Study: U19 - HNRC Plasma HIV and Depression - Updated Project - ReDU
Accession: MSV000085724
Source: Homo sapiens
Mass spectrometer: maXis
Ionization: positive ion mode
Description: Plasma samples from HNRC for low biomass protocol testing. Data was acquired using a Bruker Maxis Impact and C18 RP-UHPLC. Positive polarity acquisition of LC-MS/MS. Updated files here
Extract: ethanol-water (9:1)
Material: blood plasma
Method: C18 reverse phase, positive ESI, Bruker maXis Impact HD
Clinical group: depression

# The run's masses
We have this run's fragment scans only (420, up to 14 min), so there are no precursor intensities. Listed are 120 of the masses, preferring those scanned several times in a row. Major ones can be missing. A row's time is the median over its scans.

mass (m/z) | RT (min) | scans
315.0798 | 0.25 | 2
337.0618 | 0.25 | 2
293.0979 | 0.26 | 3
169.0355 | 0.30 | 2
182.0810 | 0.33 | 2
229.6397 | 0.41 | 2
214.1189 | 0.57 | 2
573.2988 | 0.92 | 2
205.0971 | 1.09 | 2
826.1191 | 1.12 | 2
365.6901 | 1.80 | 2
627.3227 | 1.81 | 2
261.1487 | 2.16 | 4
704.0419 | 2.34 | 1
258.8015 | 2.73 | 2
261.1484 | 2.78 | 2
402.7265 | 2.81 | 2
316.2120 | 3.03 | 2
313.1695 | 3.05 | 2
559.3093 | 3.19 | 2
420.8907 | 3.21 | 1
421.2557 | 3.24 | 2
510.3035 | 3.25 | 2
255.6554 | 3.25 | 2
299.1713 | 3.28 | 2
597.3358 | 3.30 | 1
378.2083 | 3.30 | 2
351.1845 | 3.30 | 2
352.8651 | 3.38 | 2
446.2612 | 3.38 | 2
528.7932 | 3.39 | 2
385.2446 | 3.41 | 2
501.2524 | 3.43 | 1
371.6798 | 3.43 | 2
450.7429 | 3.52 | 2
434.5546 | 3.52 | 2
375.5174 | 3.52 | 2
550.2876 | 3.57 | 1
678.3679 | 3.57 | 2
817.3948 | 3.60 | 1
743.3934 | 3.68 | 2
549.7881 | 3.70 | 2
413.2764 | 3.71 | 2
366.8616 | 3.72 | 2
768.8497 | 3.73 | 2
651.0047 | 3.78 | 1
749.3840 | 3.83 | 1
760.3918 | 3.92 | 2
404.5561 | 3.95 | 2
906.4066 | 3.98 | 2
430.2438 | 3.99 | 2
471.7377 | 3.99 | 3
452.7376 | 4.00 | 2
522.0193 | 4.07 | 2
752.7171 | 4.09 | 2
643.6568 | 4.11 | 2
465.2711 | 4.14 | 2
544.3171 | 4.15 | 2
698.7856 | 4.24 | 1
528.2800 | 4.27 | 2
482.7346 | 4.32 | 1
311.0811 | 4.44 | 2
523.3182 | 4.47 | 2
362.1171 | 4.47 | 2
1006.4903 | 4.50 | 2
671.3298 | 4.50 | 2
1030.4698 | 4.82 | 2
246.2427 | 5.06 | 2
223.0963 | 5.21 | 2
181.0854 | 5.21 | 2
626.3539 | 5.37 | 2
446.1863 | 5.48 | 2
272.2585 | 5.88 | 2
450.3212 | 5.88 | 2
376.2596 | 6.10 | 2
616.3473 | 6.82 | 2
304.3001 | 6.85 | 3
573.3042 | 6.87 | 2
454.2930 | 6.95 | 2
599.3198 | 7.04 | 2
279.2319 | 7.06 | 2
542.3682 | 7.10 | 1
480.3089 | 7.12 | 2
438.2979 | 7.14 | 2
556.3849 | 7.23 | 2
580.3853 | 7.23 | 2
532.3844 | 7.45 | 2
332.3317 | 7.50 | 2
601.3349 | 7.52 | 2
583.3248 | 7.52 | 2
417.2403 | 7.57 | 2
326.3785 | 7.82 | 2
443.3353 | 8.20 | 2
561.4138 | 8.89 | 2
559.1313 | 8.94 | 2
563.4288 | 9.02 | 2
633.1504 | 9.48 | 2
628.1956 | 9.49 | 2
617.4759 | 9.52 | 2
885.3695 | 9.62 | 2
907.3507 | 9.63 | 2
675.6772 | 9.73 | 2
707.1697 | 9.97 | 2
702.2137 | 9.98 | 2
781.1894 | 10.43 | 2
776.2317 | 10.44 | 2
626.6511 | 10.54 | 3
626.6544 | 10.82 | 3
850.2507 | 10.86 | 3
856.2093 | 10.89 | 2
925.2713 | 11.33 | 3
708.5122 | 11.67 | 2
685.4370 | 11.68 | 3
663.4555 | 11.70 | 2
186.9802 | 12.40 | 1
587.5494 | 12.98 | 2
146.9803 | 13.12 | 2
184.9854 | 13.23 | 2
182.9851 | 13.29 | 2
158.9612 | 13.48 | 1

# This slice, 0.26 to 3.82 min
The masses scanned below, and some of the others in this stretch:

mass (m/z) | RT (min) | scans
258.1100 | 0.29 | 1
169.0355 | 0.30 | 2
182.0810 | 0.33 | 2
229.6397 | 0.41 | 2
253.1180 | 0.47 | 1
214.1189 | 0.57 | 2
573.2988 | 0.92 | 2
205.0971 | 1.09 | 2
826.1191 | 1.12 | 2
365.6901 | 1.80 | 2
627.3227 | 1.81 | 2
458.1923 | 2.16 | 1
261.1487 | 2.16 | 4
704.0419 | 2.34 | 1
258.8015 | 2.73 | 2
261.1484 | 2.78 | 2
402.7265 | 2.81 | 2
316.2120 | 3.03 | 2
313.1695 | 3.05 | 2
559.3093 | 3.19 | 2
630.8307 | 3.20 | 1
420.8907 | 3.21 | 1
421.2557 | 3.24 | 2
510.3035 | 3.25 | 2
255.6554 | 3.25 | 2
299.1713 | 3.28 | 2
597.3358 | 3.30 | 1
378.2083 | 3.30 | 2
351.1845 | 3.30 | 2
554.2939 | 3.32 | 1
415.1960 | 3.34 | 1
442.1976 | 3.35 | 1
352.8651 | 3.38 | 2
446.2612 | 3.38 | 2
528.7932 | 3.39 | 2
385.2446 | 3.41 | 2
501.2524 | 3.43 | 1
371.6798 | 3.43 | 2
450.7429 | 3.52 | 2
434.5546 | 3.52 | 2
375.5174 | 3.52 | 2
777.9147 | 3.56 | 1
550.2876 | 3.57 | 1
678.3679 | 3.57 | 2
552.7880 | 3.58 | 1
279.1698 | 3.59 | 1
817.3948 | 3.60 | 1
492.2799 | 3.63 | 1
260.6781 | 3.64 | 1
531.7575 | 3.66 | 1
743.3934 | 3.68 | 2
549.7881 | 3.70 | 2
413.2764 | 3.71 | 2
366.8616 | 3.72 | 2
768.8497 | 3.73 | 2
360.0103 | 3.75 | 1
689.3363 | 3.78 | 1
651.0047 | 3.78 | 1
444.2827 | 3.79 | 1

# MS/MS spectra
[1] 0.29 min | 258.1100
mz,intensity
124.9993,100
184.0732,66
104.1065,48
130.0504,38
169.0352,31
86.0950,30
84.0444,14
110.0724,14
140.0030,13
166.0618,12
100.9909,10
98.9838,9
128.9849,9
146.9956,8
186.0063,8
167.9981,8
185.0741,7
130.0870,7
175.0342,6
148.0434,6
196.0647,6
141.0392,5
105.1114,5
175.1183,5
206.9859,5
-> Ion formula C8H21NO6P+; adduct and structure open. (p = 1.00).
Fragment ions:
  184.0732 C5H15NO4P+ (loss of C3H6O2)
  166.0618 C5H13NO3P+ (loss of C3H8O3)
  130.0870 C6H12NO2+
  130.0504 C5H8NO3+
  124.9993 C2H6O4P+ (loss of C6H15NO2)
  104.1065 C5H14NO+ (loss of C3H7O5P)
  98.9838 H4O4P+ (loss of C8H17NO2)
  84.0444 C4H6NO+

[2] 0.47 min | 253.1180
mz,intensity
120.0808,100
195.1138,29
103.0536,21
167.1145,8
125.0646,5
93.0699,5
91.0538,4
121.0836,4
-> [M+H]+ of C12H16N2O4; probably H-Phe-Ser-OH, NC(Cc1ccccc1)C(=O)NC(CO)C(=O)O or a near isomer. (p = 0.72).
Fragment ions:
  120.0808 C8H10N+ (loss of C4H7NO4)
  103.0536 C8H7+ (loss of C4H10N2O4)
  93.0699 C7H9+ (loss of C5H8N2O4)

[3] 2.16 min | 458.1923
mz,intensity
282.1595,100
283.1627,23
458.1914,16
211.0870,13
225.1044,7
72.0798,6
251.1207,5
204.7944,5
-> Likely formula C23H27N3O7 ([M+H]+, ion C23H28N3O7+). (p = 0.72).
Fragment ions:
  458.1914 precursor
  282.1595 C17H20N3O+ (loss of C6H8O6)
  211.0870 C13H11N2O+
  72.0798 C4H10N+
Possible structures for C23H27N3O7 [M+H]+ (probability):
  CN1CCN2c3ncc(OC4OC(C(=O)O)C(O)C(O)C4O)cc3Cc3ccccc3C2C1 (0.46)
  not listed (0.54)

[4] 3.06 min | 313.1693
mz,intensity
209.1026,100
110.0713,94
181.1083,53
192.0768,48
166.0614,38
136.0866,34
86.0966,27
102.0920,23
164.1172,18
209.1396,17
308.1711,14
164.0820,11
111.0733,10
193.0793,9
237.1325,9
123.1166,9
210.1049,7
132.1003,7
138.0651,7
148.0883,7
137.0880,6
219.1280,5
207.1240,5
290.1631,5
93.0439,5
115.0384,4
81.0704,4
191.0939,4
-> Fragments with one fitting formula: 136.0866 C7H10N3+, 123.1166 C9H15+, 110.0713 C5H8N3+, 86.0966 C5H12N+. Formula candidates: C14H25N4O2S+, score 0.25. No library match.

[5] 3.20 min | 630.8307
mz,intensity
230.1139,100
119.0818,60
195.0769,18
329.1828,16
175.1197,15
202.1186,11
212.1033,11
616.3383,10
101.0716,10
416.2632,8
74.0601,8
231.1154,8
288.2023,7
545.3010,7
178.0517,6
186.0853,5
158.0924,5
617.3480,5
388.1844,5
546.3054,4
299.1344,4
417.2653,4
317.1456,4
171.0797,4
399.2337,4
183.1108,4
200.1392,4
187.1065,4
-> Fragments with one fitting formula: 119.0818 C4H11N2O2+, 74.0601 C3H8NO+. No confident formula. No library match.

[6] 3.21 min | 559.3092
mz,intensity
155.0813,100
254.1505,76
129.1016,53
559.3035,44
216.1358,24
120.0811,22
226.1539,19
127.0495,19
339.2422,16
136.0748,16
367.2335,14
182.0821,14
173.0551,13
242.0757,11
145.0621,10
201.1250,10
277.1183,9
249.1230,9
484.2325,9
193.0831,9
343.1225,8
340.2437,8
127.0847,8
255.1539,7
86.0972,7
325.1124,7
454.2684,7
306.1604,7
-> Likely formula C24H42N6O9 ([M+H]+, ion C24H43N6O9+). (p = 0.91). Likely class: Polypeptides. This scan alone may not settle the call.
Fragment ions:
  559.3035 precursor
  340.2437 C14H34N3O6+
  339.2422 C22H31N2O+
  306.1604 C19H20N3O+
  277.1183 C14H17N2O4+
  254.1505 C12H20N3O3+
  249.1230 C13H17N2O3+
  242.0757 C7H10N6O4+•
  193.0831 C7H9N6O+
  173.0551 C6H9N2O4+
  155.0813 C7H11N2O2+
  136.0748 C8H10NO+
  129.1016 C6H13N2O+
  127.0495 C5H7N2O2+
  120.0811 C8H10N+
  86.0972 C5H12N+
Possible structures for C24H42N6O9 [M+H]+ (probability):
  CC(C)CC(NC(=O)C(NC(=O)CNC(=O)C1CCCN1)C(C)C)C(=O)NC(CO)C(=O)NC(CO)C(=O)O (0.21)
  CCC(C)C(NC(=O)C(NC(=O)CNC(=O)C1CCCN1)C(C)C)C(=O)NC(CO)C(=O)NC(CO)C(=O)O (in silico) (0.03)
  not listed (0.76)

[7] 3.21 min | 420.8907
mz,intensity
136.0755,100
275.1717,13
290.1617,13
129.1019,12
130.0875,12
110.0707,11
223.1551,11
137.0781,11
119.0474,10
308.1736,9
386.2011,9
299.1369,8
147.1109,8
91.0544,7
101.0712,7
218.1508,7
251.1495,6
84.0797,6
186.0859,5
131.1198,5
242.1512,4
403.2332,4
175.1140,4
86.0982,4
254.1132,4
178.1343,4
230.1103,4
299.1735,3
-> Fragments with one fitting formula: 136.0755 C8H10NO+, 129.1019 C6H13N2O+, 110.0707 C5H8N3+, 101.0712 C4H9N2O+, 91.0544 C7H7+. No confident formula. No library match.

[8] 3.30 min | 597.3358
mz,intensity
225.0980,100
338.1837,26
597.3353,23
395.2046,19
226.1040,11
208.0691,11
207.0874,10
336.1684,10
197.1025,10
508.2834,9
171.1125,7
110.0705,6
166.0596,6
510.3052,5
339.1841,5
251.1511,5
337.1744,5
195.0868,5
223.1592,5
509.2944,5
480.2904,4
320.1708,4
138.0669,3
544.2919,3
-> Likely formula C26H44N8O8 ([M+H]+, ion C26H45N8O8+). (p = 0.91).
Fragment ions:
  597.3353 precursor
  338.1837 C17H26N2O5+•
  336.1684 C17H24N2O5+•
  225.0980 C9H13N4O3+
  207.0874 C9H11N4O2+
  171.1125 C8H15N2O2+
  110.0705 C5H8N3+

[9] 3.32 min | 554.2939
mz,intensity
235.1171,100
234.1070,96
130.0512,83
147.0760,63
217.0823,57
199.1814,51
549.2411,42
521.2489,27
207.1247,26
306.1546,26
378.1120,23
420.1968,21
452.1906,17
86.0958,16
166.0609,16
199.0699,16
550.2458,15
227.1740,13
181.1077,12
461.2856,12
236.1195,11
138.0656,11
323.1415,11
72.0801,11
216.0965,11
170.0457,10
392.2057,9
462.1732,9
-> Fragments with one fitting formula: 147.0760 C5H11N2O3+, 138.0656 C6H8N3O+, 86.0958 C5H12N+, 72.0801 C4H10N+. No confident formula. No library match.

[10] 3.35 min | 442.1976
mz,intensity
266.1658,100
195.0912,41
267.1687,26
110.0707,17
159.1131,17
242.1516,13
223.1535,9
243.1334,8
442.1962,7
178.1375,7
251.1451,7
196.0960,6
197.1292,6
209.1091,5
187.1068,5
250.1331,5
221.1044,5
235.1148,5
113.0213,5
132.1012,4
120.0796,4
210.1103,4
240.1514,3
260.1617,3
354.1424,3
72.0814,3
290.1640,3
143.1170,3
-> Neutral losses: C6H8O6 to 266.1658. Fragments with one fitting formula: 159.1131 C7H15N2O2+, 110.0707 C5H8N3+. No confident formula. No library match.

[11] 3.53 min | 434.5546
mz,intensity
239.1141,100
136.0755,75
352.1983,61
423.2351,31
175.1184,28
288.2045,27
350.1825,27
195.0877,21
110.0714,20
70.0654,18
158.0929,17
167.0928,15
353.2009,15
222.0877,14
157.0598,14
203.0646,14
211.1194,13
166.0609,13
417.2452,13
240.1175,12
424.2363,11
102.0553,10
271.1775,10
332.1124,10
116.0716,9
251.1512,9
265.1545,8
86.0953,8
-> Fragments with one fitting formula: 167.0928 C7H11N4O+, 136.0755 C8H10NO+, 110.0714 C5H8N3+, 102.0553 C4H8NO2+, 70.0654 C4H8N+. No confident formula. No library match.

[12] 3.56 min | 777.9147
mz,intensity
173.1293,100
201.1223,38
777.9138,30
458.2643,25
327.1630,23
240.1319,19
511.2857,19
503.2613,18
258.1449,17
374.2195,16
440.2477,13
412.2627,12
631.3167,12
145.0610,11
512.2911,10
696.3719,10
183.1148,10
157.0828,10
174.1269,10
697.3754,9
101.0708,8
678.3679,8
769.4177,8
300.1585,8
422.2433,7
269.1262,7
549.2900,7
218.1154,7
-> Fragments with one fitting formula: 174.1269 C12H16N+, 145.0610 C5H9N2O3+, 101.0708 C4H9N2O+. No confident formula. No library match.

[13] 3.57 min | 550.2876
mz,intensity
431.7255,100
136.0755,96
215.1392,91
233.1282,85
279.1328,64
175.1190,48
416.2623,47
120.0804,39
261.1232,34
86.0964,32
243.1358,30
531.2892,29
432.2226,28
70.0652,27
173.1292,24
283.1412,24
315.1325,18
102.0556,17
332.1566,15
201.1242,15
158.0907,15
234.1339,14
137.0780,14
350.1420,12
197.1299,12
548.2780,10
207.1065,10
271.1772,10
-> Fragments with one fitting formula: 136.0755 C8H10NO+, 120.0804 C8H10N+, 86.0964 C5H12N+, 70.0652 C4H8N+. No confident formula. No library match.

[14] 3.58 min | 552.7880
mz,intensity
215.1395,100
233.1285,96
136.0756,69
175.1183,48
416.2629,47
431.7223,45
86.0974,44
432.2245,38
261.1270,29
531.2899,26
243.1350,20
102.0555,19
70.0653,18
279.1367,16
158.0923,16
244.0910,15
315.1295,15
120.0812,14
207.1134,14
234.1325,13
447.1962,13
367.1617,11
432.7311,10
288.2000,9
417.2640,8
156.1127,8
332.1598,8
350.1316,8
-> Fragments with one fitting formula: 158.0923 C6H12N3O2+, 156.1127 C7H14N3O+, 136.0756 C8H10NO+, 120.0812 C8H10N+, 102.0555 C4H8NO2+, 70.0653 C4H8N+. No confident formula. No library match.

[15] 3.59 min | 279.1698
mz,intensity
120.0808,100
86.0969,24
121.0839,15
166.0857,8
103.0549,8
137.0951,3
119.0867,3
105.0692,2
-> [M+H]+ of C15H22N2O3; a weak lead is H-Phe-Leu-OH, CC(C)CC(NC(=O)C(N)Cc1ccccc1)C(=O)O or something close to it. (p = 0.55).
Fragment ions:
  166.0857 C9H12NO2+ (loss of C6H11NO)
  120.0808 C8H10N+ (loss of C7H13NO3)
  103.0549 C8H7+ (loss of C7H16N2O3)
  86.0969 C5H12N+ (loss of C10H11NO3)

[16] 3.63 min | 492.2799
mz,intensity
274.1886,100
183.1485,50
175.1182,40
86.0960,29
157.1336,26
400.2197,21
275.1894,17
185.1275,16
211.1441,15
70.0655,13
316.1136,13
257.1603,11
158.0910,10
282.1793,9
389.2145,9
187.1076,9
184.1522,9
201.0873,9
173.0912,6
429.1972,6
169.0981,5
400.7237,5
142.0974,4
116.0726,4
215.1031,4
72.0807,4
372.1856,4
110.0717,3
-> Ion formula probably C22H39N5NaO6+. This spectrum alone may not be enough to confirm it. (p = 0.73).
Fragment ions:
  389.2145 C18H30N4NaO4+ (loss of C4H9NO2)
  282.1793 C12H25N3NaO3+
  274.1886 C14H25N3NaO+
  257.1603 C11H21N4O3+
  215.1031 C9H15N2O4+
  211.1441 C11H19N2O2+
  201.0873 C8H13N2O4+
  187.1076 C8H15N2O3+
  185.1275 C9H17N2O2+
  183.1485 C10H19N2O+
  175.1182 C6H15N4O2+
  173.0912 C7H13N2O3+
  157.1336 C8H17N2O+
  142.0974 C6H12N3O+
  86.0960 C5H12N+
  70.0655 C4H8N+

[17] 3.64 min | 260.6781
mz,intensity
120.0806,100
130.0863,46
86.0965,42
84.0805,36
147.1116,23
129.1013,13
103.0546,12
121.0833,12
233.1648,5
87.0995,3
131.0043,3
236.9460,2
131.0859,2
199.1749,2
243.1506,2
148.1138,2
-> No confident formula. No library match.

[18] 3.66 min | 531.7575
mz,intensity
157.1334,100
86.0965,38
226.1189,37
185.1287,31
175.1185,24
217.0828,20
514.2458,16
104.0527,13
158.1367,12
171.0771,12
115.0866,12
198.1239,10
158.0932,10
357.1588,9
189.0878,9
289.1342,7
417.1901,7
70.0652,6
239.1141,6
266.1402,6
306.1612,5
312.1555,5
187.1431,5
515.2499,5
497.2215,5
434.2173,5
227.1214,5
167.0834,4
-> Fragments with one fitting formula: 157.1334 C8H17N2O+, 115.0866 C5H11N2O+, 86.0965 C5H12N+, 70.0652 C4H8N+. No confident formula. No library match.

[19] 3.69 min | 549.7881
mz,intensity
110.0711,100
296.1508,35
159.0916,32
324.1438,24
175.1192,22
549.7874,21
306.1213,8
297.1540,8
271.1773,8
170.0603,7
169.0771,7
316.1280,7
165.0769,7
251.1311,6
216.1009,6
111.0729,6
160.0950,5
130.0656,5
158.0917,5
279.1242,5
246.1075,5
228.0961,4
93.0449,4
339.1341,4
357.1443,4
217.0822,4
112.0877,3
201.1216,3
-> Fragments with one fitting formula: 159.0916 C10H11N2+, 110.0711 C5H8N3+. No confident formula. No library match.

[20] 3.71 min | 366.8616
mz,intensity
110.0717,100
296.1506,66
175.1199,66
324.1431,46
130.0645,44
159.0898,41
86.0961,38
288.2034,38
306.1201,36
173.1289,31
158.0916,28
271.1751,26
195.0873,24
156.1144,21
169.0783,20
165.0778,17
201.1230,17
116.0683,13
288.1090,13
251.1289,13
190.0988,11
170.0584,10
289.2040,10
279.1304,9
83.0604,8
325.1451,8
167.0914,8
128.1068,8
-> Fragments with one fitting formula: 158.0916 C6H12N3O2+, 130.0645 C9H8N+, 128.1068 C7H14NO+, 86.0961 C5H12N+, 83.0604 C4H7N2+. No confident formula. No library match.

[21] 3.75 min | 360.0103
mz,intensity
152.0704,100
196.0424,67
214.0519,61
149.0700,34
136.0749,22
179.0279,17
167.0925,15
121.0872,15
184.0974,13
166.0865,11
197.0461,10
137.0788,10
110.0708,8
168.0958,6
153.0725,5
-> Reads as metal adduct ion. (p = 0.53)

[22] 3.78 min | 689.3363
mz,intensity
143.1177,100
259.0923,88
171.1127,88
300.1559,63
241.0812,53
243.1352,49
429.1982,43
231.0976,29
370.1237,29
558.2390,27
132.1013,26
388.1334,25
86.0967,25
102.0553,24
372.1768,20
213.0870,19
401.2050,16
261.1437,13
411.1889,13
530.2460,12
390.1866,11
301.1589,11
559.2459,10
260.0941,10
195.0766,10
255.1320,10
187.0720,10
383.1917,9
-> Likely formula C29H48N6O13 ([M+H]+, ion C29H49N6O13+). (p = 0.96).
Fragment ions:
  559.2459 C23H37N5O11+•
  558.2390 C23H36N5O11+ (loss of C6H13NO2)
  530.2460 C22H36N5O10+ (loss of C7H13NO3)
  429.1982 C18H29N4O8+
  390.1866 C16H28N3O8+
  372.1768 C16H26N3O7+
  300.1559 C13H22N3O5+
  261.1437 C11H21N2O5+
  259.0923 C10H15N2O6+
  243.1352 C12H15N6+
  241.0812 C10H13N2O5+
  231.0976 C9H15N2O5+
  213.0870 C9H13N2O4+
  195.0766 C9H11N2O3+
  171.1127 C8H15N2O2+
  143.1177 C7H15N2O+
  132.1013 C6H14NO2+
  102.0553 C4H8NO2+
  86.0967 C5H12N+

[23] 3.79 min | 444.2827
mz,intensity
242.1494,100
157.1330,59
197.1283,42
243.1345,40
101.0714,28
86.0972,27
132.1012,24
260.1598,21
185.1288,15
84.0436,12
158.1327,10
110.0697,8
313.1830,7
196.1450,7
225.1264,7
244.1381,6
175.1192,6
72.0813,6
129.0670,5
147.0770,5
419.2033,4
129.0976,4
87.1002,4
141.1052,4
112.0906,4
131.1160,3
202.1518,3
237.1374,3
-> Likely formula C20H37N5O6 ([M+H]+, ion C20H38N5O6+). (p = 0.98).
Fragment ions:
  260.1598 C11H22N3O4+ (loss of C9H16N2O2)
  243.1345 C11H19N2O4+
  242.1494 C11H20N3O3+
  225.1264 C16H17O+
  197.1283 C10H17N2O2+
  196.1450 C10H18N3O+
  185.1288 C9H17N2O2+
  175.1192 C6H15N4O2+
  157.1330 C8H17N2O+
  147.0770 C5H11N2O3+
  132.1012 C6H14NO2+
  101.0714 C4H9N2O+
  86.0972 C5H12N+
  84.0436 C4H6NO+
  72.0813 C4H10N+

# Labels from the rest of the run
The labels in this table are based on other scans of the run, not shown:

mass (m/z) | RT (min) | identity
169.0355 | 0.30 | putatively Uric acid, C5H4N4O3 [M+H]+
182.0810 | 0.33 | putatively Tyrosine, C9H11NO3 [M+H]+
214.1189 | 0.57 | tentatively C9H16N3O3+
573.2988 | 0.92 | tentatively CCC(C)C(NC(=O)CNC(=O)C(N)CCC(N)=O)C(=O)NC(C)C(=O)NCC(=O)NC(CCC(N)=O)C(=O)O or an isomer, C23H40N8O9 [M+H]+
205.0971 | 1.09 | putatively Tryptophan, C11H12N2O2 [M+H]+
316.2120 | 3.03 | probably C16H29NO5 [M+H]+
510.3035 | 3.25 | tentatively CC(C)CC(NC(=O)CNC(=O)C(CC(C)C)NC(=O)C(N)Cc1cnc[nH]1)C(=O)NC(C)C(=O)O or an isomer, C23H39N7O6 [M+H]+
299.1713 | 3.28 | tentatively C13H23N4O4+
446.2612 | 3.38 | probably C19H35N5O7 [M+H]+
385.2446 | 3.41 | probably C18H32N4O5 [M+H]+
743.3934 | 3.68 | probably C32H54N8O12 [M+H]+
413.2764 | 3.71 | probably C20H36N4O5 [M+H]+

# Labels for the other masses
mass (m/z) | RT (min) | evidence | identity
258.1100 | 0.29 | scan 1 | C8H21NO6P+
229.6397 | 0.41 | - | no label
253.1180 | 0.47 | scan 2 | likely H-Phe-Ser-OH or an isomer, C12H16N2O4 [M+H]+
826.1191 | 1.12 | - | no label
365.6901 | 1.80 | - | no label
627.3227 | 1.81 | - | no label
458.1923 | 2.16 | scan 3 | probably C23H27N3O7 [M+H]+
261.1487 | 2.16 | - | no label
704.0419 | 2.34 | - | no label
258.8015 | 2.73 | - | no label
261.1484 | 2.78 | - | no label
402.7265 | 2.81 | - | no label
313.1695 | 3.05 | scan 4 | no label
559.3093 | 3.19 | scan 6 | probably C24H42N6O9 [M+H]+
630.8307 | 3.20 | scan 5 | no label
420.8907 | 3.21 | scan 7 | no label
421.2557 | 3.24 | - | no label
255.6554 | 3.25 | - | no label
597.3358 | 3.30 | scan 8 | probably C26H44N8O8 [M+H]+
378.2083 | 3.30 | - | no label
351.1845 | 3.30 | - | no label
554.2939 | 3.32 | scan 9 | no label
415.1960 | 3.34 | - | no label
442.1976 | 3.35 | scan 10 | no label
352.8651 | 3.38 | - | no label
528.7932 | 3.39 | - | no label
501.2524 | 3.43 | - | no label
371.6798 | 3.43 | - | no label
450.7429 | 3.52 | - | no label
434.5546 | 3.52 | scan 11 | no label
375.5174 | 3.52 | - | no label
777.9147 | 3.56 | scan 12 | no label
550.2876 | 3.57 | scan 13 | no label
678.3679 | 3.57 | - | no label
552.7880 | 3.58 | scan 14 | no label
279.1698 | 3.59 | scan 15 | tentatively H-Phe-Leu-OH or an isomer, C15H22N2O3 [M+H]+
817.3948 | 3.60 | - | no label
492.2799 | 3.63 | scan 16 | tentatively C22H39N5NaO6+
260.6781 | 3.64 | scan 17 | no label
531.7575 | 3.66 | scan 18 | no label
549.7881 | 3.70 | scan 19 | no label
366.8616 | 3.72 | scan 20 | no label
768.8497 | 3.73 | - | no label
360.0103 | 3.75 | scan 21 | probably a metal adduct ion
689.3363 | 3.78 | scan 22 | probably C29H48N6O13 [M+H]+
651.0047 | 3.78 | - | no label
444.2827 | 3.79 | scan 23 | probably C20H37N5O6 [M+H]+